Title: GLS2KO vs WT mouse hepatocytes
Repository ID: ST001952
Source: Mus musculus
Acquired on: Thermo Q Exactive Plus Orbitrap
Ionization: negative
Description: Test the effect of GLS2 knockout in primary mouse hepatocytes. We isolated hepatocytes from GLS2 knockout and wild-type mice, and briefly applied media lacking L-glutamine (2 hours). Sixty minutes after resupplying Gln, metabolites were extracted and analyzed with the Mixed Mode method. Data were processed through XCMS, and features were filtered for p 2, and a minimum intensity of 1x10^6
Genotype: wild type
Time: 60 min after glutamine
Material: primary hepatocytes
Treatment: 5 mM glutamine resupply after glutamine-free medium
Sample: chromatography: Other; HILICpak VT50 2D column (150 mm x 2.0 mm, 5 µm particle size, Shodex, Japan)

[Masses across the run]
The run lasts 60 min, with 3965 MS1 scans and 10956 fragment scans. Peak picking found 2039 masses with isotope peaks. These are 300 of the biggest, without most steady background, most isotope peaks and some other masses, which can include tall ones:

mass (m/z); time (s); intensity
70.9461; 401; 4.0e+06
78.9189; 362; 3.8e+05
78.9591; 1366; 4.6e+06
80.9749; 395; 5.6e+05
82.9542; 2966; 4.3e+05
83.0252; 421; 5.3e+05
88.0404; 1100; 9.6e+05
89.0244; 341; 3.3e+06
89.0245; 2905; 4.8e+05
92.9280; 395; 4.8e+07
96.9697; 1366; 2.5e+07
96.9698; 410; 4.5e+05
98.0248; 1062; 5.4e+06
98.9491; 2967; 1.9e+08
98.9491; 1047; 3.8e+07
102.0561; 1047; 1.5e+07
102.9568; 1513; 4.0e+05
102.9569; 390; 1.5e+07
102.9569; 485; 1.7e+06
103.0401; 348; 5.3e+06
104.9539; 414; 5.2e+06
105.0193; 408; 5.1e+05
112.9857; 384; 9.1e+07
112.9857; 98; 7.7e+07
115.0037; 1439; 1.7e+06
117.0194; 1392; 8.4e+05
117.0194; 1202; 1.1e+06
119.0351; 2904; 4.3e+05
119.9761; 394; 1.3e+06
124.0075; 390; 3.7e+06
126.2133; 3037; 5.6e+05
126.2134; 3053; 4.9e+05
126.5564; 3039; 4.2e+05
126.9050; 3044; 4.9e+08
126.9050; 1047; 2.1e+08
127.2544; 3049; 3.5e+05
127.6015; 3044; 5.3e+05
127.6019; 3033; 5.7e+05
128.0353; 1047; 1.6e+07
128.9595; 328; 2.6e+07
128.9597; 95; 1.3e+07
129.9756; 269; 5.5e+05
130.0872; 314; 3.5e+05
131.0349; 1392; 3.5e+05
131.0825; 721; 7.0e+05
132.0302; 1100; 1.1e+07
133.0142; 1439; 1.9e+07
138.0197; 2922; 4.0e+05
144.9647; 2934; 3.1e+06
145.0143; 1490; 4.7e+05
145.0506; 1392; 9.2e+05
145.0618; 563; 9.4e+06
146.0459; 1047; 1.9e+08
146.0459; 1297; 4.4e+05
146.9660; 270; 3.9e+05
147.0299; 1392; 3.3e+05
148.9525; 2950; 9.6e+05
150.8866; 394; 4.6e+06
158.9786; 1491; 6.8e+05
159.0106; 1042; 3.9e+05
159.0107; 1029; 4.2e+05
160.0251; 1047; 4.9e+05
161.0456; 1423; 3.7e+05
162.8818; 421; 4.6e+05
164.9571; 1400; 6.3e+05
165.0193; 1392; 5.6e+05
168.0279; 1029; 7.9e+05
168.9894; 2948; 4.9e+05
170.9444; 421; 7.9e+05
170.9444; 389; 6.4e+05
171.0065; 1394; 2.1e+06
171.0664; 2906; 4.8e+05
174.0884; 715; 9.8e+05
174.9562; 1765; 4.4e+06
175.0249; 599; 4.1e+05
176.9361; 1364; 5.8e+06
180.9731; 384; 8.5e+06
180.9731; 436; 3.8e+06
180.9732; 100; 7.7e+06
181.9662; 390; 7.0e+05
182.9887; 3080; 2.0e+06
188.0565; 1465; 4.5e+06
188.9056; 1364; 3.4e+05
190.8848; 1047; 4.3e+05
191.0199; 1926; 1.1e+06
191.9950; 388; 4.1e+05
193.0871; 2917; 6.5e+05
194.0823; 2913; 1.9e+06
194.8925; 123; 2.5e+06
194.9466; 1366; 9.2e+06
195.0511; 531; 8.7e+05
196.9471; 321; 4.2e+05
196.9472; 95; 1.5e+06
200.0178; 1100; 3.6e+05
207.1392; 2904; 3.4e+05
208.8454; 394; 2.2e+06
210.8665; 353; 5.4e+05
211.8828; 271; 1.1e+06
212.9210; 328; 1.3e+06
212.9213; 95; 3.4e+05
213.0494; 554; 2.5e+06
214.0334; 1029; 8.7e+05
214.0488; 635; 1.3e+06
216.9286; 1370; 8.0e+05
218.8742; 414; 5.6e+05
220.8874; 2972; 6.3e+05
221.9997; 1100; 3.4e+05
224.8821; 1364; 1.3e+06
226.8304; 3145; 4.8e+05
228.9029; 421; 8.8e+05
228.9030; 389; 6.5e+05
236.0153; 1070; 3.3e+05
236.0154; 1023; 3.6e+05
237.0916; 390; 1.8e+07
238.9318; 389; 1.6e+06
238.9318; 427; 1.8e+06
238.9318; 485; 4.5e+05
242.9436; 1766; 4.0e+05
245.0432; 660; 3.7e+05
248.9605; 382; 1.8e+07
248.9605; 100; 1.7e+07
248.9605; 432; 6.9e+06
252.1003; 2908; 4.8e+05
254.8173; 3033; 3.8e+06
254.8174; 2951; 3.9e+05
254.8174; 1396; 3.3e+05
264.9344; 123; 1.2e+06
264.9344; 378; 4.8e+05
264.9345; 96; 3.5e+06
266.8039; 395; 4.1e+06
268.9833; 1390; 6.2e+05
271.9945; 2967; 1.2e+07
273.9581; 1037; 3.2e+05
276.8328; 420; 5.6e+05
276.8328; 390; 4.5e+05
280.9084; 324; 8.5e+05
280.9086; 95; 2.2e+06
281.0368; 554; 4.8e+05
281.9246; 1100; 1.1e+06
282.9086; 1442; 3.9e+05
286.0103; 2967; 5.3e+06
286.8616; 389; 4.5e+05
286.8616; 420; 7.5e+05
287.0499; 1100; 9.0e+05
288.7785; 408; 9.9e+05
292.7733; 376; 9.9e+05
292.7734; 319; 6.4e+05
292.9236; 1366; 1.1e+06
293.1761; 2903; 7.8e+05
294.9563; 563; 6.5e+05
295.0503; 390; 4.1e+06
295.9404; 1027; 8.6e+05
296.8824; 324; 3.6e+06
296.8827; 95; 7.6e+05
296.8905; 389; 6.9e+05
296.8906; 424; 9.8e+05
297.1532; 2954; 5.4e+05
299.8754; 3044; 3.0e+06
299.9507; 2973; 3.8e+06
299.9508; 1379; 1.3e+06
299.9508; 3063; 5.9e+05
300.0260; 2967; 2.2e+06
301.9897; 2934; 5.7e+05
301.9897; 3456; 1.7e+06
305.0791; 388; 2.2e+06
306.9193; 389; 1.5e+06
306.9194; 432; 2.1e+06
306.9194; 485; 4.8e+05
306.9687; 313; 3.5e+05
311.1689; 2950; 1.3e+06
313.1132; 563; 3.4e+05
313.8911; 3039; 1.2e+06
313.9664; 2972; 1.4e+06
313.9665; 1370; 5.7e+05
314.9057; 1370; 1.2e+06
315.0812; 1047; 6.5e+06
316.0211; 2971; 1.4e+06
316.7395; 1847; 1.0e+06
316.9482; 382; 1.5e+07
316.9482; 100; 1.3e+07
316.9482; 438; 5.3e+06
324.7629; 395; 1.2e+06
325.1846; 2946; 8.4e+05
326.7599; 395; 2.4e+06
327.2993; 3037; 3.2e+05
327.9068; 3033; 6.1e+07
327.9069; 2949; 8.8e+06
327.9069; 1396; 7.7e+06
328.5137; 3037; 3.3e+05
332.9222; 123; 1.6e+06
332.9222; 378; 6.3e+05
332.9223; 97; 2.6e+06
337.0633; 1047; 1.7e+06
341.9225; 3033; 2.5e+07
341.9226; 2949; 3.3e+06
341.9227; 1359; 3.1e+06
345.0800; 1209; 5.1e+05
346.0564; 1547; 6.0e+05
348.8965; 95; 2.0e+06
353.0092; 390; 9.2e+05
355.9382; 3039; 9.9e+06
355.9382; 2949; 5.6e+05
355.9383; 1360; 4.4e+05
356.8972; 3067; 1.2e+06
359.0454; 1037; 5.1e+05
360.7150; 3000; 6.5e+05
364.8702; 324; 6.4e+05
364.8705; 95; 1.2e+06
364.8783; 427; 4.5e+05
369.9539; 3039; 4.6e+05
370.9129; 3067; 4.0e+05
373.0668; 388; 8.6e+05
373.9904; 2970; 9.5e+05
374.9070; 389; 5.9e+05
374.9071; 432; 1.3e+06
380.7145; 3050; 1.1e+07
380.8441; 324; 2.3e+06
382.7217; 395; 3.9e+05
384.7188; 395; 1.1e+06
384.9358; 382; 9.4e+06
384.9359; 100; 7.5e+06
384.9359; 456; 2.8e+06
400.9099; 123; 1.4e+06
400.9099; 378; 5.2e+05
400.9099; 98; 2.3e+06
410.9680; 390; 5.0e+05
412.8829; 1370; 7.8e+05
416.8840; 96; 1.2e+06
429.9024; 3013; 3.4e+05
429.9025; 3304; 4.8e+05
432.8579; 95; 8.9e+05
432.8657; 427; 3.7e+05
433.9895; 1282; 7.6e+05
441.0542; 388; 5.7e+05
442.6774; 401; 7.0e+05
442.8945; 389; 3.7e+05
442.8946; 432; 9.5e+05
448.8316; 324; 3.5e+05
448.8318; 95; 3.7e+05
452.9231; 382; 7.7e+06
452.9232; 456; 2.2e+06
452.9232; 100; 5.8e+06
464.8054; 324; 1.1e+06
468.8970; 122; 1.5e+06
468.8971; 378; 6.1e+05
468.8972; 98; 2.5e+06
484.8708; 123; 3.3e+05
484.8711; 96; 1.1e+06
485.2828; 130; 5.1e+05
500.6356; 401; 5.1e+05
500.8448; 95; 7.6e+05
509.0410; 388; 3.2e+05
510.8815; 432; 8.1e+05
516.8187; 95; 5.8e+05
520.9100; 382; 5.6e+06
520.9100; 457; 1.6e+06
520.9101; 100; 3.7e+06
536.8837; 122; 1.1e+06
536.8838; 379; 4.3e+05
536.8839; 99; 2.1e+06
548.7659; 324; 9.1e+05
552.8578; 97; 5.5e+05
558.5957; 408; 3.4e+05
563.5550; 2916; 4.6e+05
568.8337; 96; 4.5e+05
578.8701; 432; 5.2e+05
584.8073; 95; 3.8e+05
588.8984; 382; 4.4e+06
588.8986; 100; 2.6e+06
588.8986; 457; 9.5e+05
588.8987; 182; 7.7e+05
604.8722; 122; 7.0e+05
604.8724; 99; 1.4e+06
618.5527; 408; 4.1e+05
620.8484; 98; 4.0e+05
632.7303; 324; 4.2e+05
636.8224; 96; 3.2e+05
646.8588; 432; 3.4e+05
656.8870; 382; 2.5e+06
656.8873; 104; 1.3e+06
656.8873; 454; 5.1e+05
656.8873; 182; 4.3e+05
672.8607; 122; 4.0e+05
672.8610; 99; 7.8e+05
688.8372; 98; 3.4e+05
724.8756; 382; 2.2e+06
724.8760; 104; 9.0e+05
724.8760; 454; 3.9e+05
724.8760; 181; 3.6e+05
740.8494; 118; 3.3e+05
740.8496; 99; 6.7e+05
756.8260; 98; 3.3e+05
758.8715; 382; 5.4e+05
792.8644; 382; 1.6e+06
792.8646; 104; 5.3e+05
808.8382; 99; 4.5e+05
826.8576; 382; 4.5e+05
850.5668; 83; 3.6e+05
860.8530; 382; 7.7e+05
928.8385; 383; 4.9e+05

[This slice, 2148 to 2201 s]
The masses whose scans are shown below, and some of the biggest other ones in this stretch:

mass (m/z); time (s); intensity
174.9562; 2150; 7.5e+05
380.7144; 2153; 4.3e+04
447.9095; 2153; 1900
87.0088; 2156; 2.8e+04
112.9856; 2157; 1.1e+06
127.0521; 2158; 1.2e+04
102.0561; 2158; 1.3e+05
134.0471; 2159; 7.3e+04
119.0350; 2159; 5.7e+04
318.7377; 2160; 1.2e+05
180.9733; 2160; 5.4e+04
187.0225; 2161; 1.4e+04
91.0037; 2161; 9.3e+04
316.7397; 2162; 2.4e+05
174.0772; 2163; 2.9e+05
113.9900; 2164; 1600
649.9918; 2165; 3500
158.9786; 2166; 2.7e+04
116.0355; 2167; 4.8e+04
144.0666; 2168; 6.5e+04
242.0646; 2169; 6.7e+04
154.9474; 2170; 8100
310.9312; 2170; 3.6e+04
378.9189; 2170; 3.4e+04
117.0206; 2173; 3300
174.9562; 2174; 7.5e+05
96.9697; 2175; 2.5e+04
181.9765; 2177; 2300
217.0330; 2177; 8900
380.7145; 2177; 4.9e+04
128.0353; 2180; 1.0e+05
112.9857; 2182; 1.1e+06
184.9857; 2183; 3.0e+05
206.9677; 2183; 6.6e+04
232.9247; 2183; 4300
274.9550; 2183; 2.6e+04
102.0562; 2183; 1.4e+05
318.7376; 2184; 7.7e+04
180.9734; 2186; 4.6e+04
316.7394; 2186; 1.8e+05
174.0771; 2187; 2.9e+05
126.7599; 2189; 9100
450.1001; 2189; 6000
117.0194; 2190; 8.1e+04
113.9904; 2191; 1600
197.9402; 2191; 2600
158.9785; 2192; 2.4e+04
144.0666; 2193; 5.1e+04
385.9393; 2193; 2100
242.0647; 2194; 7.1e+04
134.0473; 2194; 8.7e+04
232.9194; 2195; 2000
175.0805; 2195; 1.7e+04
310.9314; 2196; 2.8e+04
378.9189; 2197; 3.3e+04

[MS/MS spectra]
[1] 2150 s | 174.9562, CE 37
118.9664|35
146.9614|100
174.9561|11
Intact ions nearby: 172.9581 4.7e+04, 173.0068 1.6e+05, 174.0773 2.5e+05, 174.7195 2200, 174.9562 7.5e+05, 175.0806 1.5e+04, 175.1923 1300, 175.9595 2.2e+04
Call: Reads as inorganic or metal-containing ion.

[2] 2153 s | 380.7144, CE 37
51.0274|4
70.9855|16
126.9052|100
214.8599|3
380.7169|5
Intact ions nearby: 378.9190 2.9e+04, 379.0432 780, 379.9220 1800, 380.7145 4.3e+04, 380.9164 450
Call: Reads as inorganic or metal-containing ion.

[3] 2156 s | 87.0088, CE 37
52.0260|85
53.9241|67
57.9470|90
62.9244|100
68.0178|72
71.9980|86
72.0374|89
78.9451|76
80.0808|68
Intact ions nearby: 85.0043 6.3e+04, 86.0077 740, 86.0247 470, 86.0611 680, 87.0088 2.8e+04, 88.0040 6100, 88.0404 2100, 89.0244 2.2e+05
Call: Tentative composition C3H3O3-. Some main peaks are unassigned, so the spectrum may be mixed.

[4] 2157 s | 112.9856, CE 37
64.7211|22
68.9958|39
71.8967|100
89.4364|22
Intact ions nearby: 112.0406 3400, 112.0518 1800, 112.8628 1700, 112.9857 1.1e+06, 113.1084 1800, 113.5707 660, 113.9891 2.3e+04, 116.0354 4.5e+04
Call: Ion formula C2F3O2-; adduct and structure open. A better scan would help confirm this. Some main peaks are unassigned, so the spectrum may be mixed.

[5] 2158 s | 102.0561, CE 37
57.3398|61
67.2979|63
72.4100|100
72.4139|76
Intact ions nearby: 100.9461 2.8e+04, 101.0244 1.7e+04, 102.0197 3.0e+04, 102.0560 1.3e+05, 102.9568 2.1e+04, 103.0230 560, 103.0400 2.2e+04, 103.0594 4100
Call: Tentative composition C4H8NO2-. Possibly formed in the source. Some main peaks are unassigned, so the spectrum may be mixed.

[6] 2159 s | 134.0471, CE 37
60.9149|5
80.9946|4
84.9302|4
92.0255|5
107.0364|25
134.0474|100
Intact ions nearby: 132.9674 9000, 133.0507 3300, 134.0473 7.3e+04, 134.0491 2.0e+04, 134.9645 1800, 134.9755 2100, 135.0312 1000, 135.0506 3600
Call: [M-H]- of C5H5N5, probably Adenine, Nc1nc[nH]c2ncnc1-2.
Structure candidates for C5H5N5 [M-H]-, most likely first: Adenine, Nc1nc[nH]c2ncnc1-2, p=0.72; 1H-Pyrazolo[3,4-d]pyrimidin-4-amine, Nc1ncnc2[nH]ncc12, p=0.03; not listed, p=0.25
Peaks: 92.0255 = C4H2N3- loss of CH2N2; 107.0364 = C4H3N4- loss of HCN; 134.0474 = C5H4N5- (precursor)

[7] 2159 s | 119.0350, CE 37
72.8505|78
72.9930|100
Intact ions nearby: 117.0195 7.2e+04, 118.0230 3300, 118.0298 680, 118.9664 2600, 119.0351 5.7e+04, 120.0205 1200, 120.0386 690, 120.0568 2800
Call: C4H7O4-; most likely C4H8O4 as [M-H]-. No structure assigned. A better scan would help confirm this.
Structure candidates, most likely first: 4-Deoxythreonic acid, CC(O)C(O)C(=O)O as [M-H]-, p=0.37; Hydroxyacetone, CC(=O)CO as [M+HCOO]-, p=0.05; not listed, p=0.58
Peaks: 72.9930 = C2HO3- loss of C2H6O

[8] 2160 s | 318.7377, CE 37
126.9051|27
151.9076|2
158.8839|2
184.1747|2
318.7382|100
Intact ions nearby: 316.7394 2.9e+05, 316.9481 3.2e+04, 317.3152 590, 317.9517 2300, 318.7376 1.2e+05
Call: Reads as inorganic or metal-containing ion.

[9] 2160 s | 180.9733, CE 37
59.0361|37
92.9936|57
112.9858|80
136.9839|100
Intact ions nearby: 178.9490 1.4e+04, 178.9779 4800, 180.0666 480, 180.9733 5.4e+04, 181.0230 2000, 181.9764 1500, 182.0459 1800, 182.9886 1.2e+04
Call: Reads as inorganic or metal-containing ion.

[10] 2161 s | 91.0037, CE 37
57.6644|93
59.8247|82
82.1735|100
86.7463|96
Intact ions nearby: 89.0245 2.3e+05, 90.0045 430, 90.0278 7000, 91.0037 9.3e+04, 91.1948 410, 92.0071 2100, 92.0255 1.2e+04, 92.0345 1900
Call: Ion formula C2H3O4-; adduct and structure open. This ion alone may not settle the call. Some main peaks are unassigned, so the spectrum may be mixed.

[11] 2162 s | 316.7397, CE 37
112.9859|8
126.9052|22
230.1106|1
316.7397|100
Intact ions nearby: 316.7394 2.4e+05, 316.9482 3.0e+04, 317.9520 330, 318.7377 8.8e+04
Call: Reads as inorganic or metal-containing ion. A better scan would help confirm this.

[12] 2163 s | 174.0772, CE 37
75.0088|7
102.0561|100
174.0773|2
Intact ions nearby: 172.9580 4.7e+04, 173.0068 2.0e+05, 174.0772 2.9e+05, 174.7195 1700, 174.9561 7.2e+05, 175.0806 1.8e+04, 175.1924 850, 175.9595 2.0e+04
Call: C7H12NO4-; most likely C7H13NO4 as [M-H]-. No structure assigned.
Peaks: 75.0088 = C2H3O3- loss of C5H9NO; 102.0561 = C4H8NO2- loss of C3H4O2; 174.0773 = C7H12NO4- (precursor)

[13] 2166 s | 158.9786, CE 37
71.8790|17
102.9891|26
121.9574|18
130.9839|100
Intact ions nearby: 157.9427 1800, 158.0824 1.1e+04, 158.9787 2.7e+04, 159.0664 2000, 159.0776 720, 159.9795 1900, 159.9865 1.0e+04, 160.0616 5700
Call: Reads as inorganic or metal-containing ion.

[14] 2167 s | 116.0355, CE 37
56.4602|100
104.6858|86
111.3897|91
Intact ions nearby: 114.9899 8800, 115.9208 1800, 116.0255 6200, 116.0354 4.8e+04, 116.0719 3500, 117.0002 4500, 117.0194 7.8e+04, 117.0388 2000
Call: Ion formula C4H6NO3-; adduct and structure open. A better scan would help confirm this. Some main peaks are unassigned, so the spectrum may be mixed.

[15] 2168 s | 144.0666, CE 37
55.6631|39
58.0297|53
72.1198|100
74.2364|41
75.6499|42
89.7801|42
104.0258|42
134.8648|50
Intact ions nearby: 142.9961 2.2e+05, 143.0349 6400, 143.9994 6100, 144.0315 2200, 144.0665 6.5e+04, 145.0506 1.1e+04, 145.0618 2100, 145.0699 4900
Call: C6H10NO3-; most likely C6H11NO3 as [M-H]-. No structure assigned. Some main peaks are unassigned, so the spectrum may be mixed.

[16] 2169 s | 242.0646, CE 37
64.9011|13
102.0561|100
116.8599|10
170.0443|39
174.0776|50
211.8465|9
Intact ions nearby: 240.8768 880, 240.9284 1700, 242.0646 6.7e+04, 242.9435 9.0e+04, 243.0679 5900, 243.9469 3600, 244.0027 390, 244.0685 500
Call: C8H13NNaO6-; most likely C7H13NO4 as [M-H+HCOONa]-. No structure assigned. Likely class: Carboxylic acids and derivatives. This ion alone may not settle the call.
Peaks: 102.0561 = C4H8NO2- loss of C4H5NaO4; 170.0443 = C5H9NNaO4- loss of C3H4O2; 174.0776 = C7H12NO4- loss of CHNaO2

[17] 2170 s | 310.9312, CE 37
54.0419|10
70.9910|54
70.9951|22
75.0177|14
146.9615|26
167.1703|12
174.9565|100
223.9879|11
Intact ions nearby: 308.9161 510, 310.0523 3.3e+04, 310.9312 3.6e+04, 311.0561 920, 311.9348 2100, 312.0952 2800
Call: Reads as inorganic or metal-containing ion. A better scan would help confirm this.

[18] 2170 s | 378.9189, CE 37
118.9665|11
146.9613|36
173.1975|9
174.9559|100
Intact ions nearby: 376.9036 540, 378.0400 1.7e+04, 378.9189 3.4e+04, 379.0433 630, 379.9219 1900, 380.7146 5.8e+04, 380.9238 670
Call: Reads as inorganic or metal-containing ion. A better scan would help confirm this.

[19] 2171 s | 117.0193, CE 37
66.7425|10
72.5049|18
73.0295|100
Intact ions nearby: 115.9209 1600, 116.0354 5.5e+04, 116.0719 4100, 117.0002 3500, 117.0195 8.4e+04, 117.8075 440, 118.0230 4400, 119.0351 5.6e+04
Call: Ion formula C4H5O4-; adduct and structure open. A better scan would help confirm this.
Structure candidates for C4H6O4 [M-H]-, most likely first: 4-hydroxyoxetane-2-carboxylic acid, O=C(O)C1CC(O)O1, p=0.24; 2-hydroxy-2-(oxiran-2-yl)acetic acid, O=C(O)C(O)C1CO1, p=0.03; 1-hydroxyethyl 2-oxoacetate, CC(O)OC(=O)C=O, p=0.03; not listed, p=0.70
Peaks: 73.0295 = C3H5O2- loss of CO2

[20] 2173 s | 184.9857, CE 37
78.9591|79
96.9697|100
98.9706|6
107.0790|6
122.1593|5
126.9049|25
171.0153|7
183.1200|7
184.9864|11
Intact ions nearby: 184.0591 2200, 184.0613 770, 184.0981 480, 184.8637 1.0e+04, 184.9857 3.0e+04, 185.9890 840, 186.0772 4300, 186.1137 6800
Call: C3H6O7P-; most likely C3H7O7P as [M-H]-. No structure assigned.
Structure candidates for C3H7O7P [M-H]-, most likely first: 3-phosphoglyceric acid, O=C(O)C(O)COP(=O)(O)O, p=0.16; 2-phosphoglyceric acid, O=C(O)C(CO)OP(=O)(O)O, p=0.07; (1,2-dihydroxy-3-oxopropyl) dihydrogen phosphate, O=CC(O)C(O)OP(=O)(O)O, p=0.03; not listed, p=0.74
Peaks: 78.9591 = O3P- loss of C3H6O4; 96.9697 = H2O4P- loss of C3H4O3; 184.9864 = C3H6O7P- (precursor)

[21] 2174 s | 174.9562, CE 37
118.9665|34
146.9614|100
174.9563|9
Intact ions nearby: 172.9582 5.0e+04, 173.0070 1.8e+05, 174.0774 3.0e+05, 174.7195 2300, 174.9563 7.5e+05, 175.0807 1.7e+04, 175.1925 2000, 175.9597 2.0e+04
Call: Reads as inorganic or metal-containing ion.

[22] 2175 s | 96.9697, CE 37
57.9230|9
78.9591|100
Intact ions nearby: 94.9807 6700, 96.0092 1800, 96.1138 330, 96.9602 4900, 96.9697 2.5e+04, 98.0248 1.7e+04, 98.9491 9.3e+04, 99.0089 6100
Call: Tentative composition CH2ClO3-. A better scan would help confirm this.
Structure candidates for CH3ClO3 [M-H]-, most likely first: chloromethanetriol, OC(O)(O)Cl, p=0.26; not listed, p=0.74
Peaks: 78.9591 = CClO2- loss of H2O

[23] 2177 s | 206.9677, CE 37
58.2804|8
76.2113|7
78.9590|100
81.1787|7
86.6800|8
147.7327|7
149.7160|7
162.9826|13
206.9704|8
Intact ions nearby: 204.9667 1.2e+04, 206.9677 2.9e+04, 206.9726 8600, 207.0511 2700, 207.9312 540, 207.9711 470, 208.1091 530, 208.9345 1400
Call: Comes out with scan 20, and together they fit one molecule, C3H7O7P, as [M-H]- there and [M+Na-2H]- here. The ion is then C3H5NaO7P-.
Peaks: 78.9590 = O3P- loss of C3H5NaO4

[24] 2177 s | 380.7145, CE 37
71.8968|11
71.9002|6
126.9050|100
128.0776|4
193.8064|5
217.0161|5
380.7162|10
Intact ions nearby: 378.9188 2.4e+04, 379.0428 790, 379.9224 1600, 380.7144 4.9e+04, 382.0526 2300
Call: Reads as inorganic or metal-containing ion.

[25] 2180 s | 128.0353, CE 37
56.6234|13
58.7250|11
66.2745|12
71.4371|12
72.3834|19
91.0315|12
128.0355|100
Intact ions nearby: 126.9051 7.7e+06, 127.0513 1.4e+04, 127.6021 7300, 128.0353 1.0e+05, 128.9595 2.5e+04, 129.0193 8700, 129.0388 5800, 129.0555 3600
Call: Ion formula C5H6NO3-; adduct and structure open. A better scan would help confirm this.

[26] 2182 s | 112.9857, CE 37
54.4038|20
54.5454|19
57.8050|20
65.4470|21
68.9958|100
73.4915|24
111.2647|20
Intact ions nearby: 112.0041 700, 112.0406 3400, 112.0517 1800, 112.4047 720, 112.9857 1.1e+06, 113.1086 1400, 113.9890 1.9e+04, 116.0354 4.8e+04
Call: Ion formula C2F3O2-; adduct and structure open. A better scan would help confirm this. Some main peaks are unassigned, so the spectrum may be mixed.

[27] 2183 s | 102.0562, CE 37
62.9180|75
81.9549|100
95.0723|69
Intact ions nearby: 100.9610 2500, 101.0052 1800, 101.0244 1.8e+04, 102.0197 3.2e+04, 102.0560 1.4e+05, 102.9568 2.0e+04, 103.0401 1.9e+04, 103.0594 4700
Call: Ion formula C4H8NO2-; adduct and structure open. Some main peaks are unassigned, so the spectrum may be mixed.

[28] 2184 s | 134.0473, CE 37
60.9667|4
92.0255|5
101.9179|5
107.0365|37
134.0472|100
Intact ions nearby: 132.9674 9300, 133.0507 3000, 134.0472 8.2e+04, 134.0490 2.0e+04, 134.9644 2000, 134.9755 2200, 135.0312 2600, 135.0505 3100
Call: [M-H]- of C5H5N5, probably Adenine, Nc1nc[nH]c2ncnc1-2.
Structure candidates for C5H5N5 [M-H]-, most likely first: Adenine, Nc1nc[nH]c2ncnc1-2, p=0.72; 1H-Pyrazolo[3,4-d]pyrimidin-4-amine, Nc1ncnc2[nH]ncc12, p=0.05; not listed, p=0.23
Peaks: 92.0255 = C4H2N3- loss of CH2N2; 107.0365 = C4H3N4- loss of HCN; 134.0472 = C5H4N5- (precursor)

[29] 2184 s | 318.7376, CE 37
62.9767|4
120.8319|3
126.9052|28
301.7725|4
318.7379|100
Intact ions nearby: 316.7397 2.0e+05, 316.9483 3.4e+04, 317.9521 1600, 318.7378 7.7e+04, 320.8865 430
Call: Reads as inorganic or metal-containing ion.

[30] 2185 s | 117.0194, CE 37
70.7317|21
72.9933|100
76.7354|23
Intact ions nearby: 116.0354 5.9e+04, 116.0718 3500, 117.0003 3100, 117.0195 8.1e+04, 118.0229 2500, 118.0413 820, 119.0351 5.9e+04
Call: C4H5O4-; most likely C4H6O4 as [M-H]-. No structure assigned. A better scan would help confirm this.
Structure candidates for C4H6O4 [M-H]-, most likely first: Succinic acid, O=C(O)CCC(=O)O, p=0.35; Methylmalonic acid, CC(C(=O)O)C(=O)O, p=0.05; 3-methoxyoxirane-2-carboxylic acid, COC1OC1C(=O)O, p=0.04; not listed, p=0.56
Peaks: 72.9933 = C2HO3- loss of C2H4O

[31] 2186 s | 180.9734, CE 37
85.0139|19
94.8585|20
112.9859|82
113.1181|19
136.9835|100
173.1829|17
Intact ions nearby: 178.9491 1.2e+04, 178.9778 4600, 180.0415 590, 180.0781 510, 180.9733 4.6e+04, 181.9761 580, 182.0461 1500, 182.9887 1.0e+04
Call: Reads as inorganic or metal-containing ion.

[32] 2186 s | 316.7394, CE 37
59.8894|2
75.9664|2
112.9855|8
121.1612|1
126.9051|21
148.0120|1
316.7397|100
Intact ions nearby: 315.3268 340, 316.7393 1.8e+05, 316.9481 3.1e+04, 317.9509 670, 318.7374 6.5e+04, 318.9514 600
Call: Reads as inorganic or metal-containing ion.

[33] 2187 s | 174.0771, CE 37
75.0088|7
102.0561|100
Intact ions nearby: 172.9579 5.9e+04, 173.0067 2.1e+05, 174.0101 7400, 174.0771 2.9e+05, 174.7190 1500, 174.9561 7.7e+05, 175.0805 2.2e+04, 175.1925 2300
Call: C7H12NO4-; most likely C7H13NO4 as [M-H]-. No structure assigned. Likely class: Carboxylic acids and derivatives.
Peaks: 75.0088 = C2H3O3- loss of C5H9NO; 102.0561 = C4H8NO2- loss of C3H4O2

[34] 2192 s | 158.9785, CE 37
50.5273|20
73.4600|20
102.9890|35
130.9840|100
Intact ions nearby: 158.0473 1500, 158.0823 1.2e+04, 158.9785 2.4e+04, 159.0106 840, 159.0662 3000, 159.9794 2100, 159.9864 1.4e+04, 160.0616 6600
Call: Likely magnesium adduct ion: MgC3H3O6-.

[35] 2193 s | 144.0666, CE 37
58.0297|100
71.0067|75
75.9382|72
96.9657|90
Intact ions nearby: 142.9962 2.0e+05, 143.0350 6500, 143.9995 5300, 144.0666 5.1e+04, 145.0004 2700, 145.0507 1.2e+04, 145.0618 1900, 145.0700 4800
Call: C6H10NO3-; most likely C6H11NO3 as [M-H]-. No structure assigned. Some main peaks are unassigned, so the spectrum may be mixed.

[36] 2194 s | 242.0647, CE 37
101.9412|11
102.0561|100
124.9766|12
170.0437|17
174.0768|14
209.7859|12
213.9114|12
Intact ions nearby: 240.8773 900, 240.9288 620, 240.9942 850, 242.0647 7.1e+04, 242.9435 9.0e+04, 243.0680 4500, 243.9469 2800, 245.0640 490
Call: C8H13NNaO6-; most likely C7H13NO4 as [M-H+HCOONa]-. No structure assigned. Likely class: Carboxylic acids and derivatives. This ion alone may not settle the call.
Peaks: 102.0561 = C4H8NO2- loss of C4H5NaO4; 170.0437 = C5H9NNaO4- loss of C3H4O2; 174.0768 = C7H12NO4- loss of CHNaO2

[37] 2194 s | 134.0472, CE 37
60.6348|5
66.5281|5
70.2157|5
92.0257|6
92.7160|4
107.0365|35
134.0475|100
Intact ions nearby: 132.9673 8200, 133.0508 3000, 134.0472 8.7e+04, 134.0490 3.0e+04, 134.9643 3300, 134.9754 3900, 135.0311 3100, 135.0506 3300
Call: Adenine, Nc1nc[nH]c2ncnc1-2; C5H5N5, [M-H]-. No standard was run.
Structure candidates for C5H5N5 [M-H]-, most likely first: Adenine, Nc1nc[nH]c2ncnc1-2, p=0.95; not listed, p=0.05
Peaks: 92.0257 = C4H2N3- loss of CH2N2; 107.0365 = C4H3N4- loss of HCN; 134.0475 = C5H4N5- (precursor)

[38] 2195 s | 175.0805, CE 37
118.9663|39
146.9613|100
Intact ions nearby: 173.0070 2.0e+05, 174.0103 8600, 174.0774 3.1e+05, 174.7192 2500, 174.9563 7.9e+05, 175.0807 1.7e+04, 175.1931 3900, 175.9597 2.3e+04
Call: Reads as inorganic or metal-containing ion. The spectrum may be mixed.

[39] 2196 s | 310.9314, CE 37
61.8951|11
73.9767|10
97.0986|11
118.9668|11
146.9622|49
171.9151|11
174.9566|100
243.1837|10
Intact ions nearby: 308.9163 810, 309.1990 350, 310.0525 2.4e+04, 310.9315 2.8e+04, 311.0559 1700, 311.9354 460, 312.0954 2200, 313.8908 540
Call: Reads as inorganic or metal-containing ion.

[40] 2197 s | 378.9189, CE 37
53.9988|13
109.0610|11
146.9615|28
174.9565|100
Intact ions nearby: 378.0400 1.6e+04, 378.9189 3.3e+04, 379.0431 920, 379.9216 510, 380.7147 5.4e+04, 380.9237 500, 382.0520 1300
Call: Reads as inorganic or metal-containing ion.

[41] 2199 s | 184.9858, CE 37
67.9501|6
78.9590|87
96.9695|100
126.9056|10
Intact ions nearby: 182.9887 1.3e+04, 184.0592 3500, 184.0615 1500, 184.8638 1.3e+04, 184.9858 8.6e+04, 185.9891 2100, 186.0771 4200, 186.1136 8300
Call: C3H6O7P-; most likely C3H7O7P as [M-H]-. No structure assigned.
Structure candidates for C3H7O7P [M-H]-, most likely first: 3-phosphoglyceric acid, O=C(O)C(O)COP(=O)(O)O, p=0.16; 2-phosphoglyceric acid, O=C(O)C(CO)OP(=O)(O)O, p=0.07; (1,2-dihydroxy-3-oxopropyl) dihydrogen phosphate, O=CC(O)C(O)OP(=O)(O)O, p=0.03; not listed, p=0.74
Peaks: 78.9590 = O3P- loss of C3H6O4; 96.9695 = H2O4P- loss of C3H4O3

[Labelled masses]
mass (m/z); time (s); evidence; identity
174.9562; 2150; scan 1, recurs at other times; probably an inorganic or metal-containing ion (perhaps background, or a peak's tail)
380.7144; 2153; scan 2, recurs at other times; probably an inorganic or metal-containing ion (perhaps background, or a peak's tail)
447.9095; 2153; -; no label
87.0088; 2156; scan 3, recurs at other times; tentatively C3H3O3- (the spectrum may be mixed) (perhaps background, or a peak's tail)
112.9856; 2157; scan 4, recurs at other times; probably C2F3O2- (the spectrum may be mixed) (perhaps background, or a peak's tail)
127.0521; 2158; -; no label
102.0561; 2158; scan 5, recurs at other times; tentatively C4H8NO2- (the spectrum may be mixed) (perhaps background, or a peak's tail)
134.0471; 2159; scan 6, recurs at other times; likely Adenine, C5H5N5 [M-H]- (perhaps background, or a peak's tail)
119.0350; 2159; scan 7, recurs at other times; probably C4H8O4 [M-H]- (perhaps background, or a peak's tail)
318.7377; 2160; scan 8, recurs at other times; probably an inorganic or metal-containing ion (perhaps background, or a peak's tail)
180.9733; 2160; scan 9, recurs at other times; probably an inorganic or metal-containing ion (perhaps background, or a peak's tail)
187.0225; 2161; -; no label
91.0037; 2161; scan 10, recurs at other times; probably C2H3O4- (the spectrum may be mixed) (perhaps background, or a peak's tail)
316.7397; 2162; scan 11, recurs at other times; probably an inorganic or metal-containing ion (perhaps background, or a peak's tail)
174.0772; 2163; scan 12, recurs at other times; probably C7H13NO4 [M-H]- (perhaps background, or a peak's tail)
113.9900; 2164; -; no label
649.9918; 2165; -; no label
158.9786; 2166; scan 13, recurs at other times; probably an inorganic or metal-containing ion (perhaps background, or a peak's tail)
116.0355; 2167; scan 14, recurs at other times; probably C4H6NO3- (the spectrum may be mixed) (perhaps background, or a peak's tail)
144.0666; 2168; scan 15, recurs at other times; probably C6H11NO3 [M-H]- (the spectrum may be mixed) (perhaps background, or a peak's tail)
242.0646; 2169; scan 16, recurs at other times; probably C7H13NO4 [M-H+HCOONa]- (perhaps background, or a peak's tail)
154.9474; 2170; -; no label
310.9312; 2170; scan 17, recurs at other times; probably an inorganic or metal-containing ion (perhaps background, or a peak's tail)
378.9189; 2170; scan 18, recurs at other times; probably an inorganic or metal-containing ion (perhaps background, or a peak's tail)
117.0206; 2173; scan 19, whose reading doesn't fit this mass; no label
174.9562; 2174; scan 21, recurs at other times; probably an inorganic or metal-containing ion (perhaps background, or a peak's tail)
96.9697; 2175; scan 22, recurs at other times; tentatively CH2ClO3- (perhaps background, or a peak's tail)
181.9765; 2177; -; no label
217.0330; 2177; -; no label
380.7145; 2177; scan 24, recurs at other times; probably an inorganic or metal-containing ion (perhaps background, or a peak's tail)
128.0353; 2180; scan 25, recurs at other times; probably C5H6NO3- (perhaps background, or a peak's tail)
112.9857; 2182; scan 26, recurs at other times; probably C2F3O2- (the spectrum may be mixed) (perhaps background, or a peak's tail)
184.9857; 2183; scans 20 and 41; probably C3H7O7P [M-H]-
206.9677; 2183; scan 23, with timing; probably [M+Na-2H]- of the molecule that gives 184.9857 (C3H7O7P)
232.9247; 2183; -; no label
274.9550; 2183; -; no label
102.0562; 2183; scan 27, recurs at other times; probably C4H8NO2- (the spectrum may be mixed) (perhaps background, or a peak's tail)
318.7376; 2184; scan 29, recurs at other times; probably an inorganic or metal-containing ion (perhaps background, or a peak's tail)
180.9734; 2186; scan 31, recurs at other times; probably an inorganic or metal-containing ion (perhaps background, or a peak's tail)
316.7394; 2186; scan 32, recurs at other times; probably an inorganic or metal-containing ion (perhaps background, or a peak's tail)
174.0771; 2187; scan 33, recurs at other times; probably C7H13NO4 [M-H]- (perhaps background, or a peak's tail)
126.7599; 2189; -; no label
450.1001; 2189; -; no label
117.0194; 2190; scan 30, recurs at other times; probably C4H6O4 [M-H]- (perhaps background, or a peak's tail)
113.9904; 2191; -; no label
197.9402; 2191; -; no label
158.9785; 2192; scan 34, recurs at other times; probably a magnesium adduct ion (perhaps background, or a peak's tail)
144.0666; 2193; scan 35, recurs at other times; probably C6H11NO3 [M-H]- (the spectrum may be mixed) (perhaps background, or a peak's tail)
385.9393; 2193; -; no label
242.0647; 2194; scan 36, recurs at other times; probably C7H13NO4 [M-H+HCOONa]- (perhaps background, or a peak's tail)
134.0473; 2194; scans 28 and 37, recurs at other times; likely Adenine, C5H5N5 [M-H]- (perhaps background, or a peak's tail)
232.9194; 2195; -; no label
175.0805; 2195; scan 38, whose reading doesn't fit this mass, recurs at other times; no label (perhaps background, or a peak's tail)
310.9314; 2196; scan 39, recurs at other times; probably an inorganic or metal-containing ion (perhaps background, or a peak's tail)
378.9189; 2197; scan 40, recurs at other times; probably an inorganic or metal-containing ion (perhaps background, or a peak's tail)

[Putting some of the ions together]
- At 2183 s, 2 masses probably come from one molecule, C3H7O7P: 184.9857 [M-H]- and 206.9677 [M+Na-2H]-.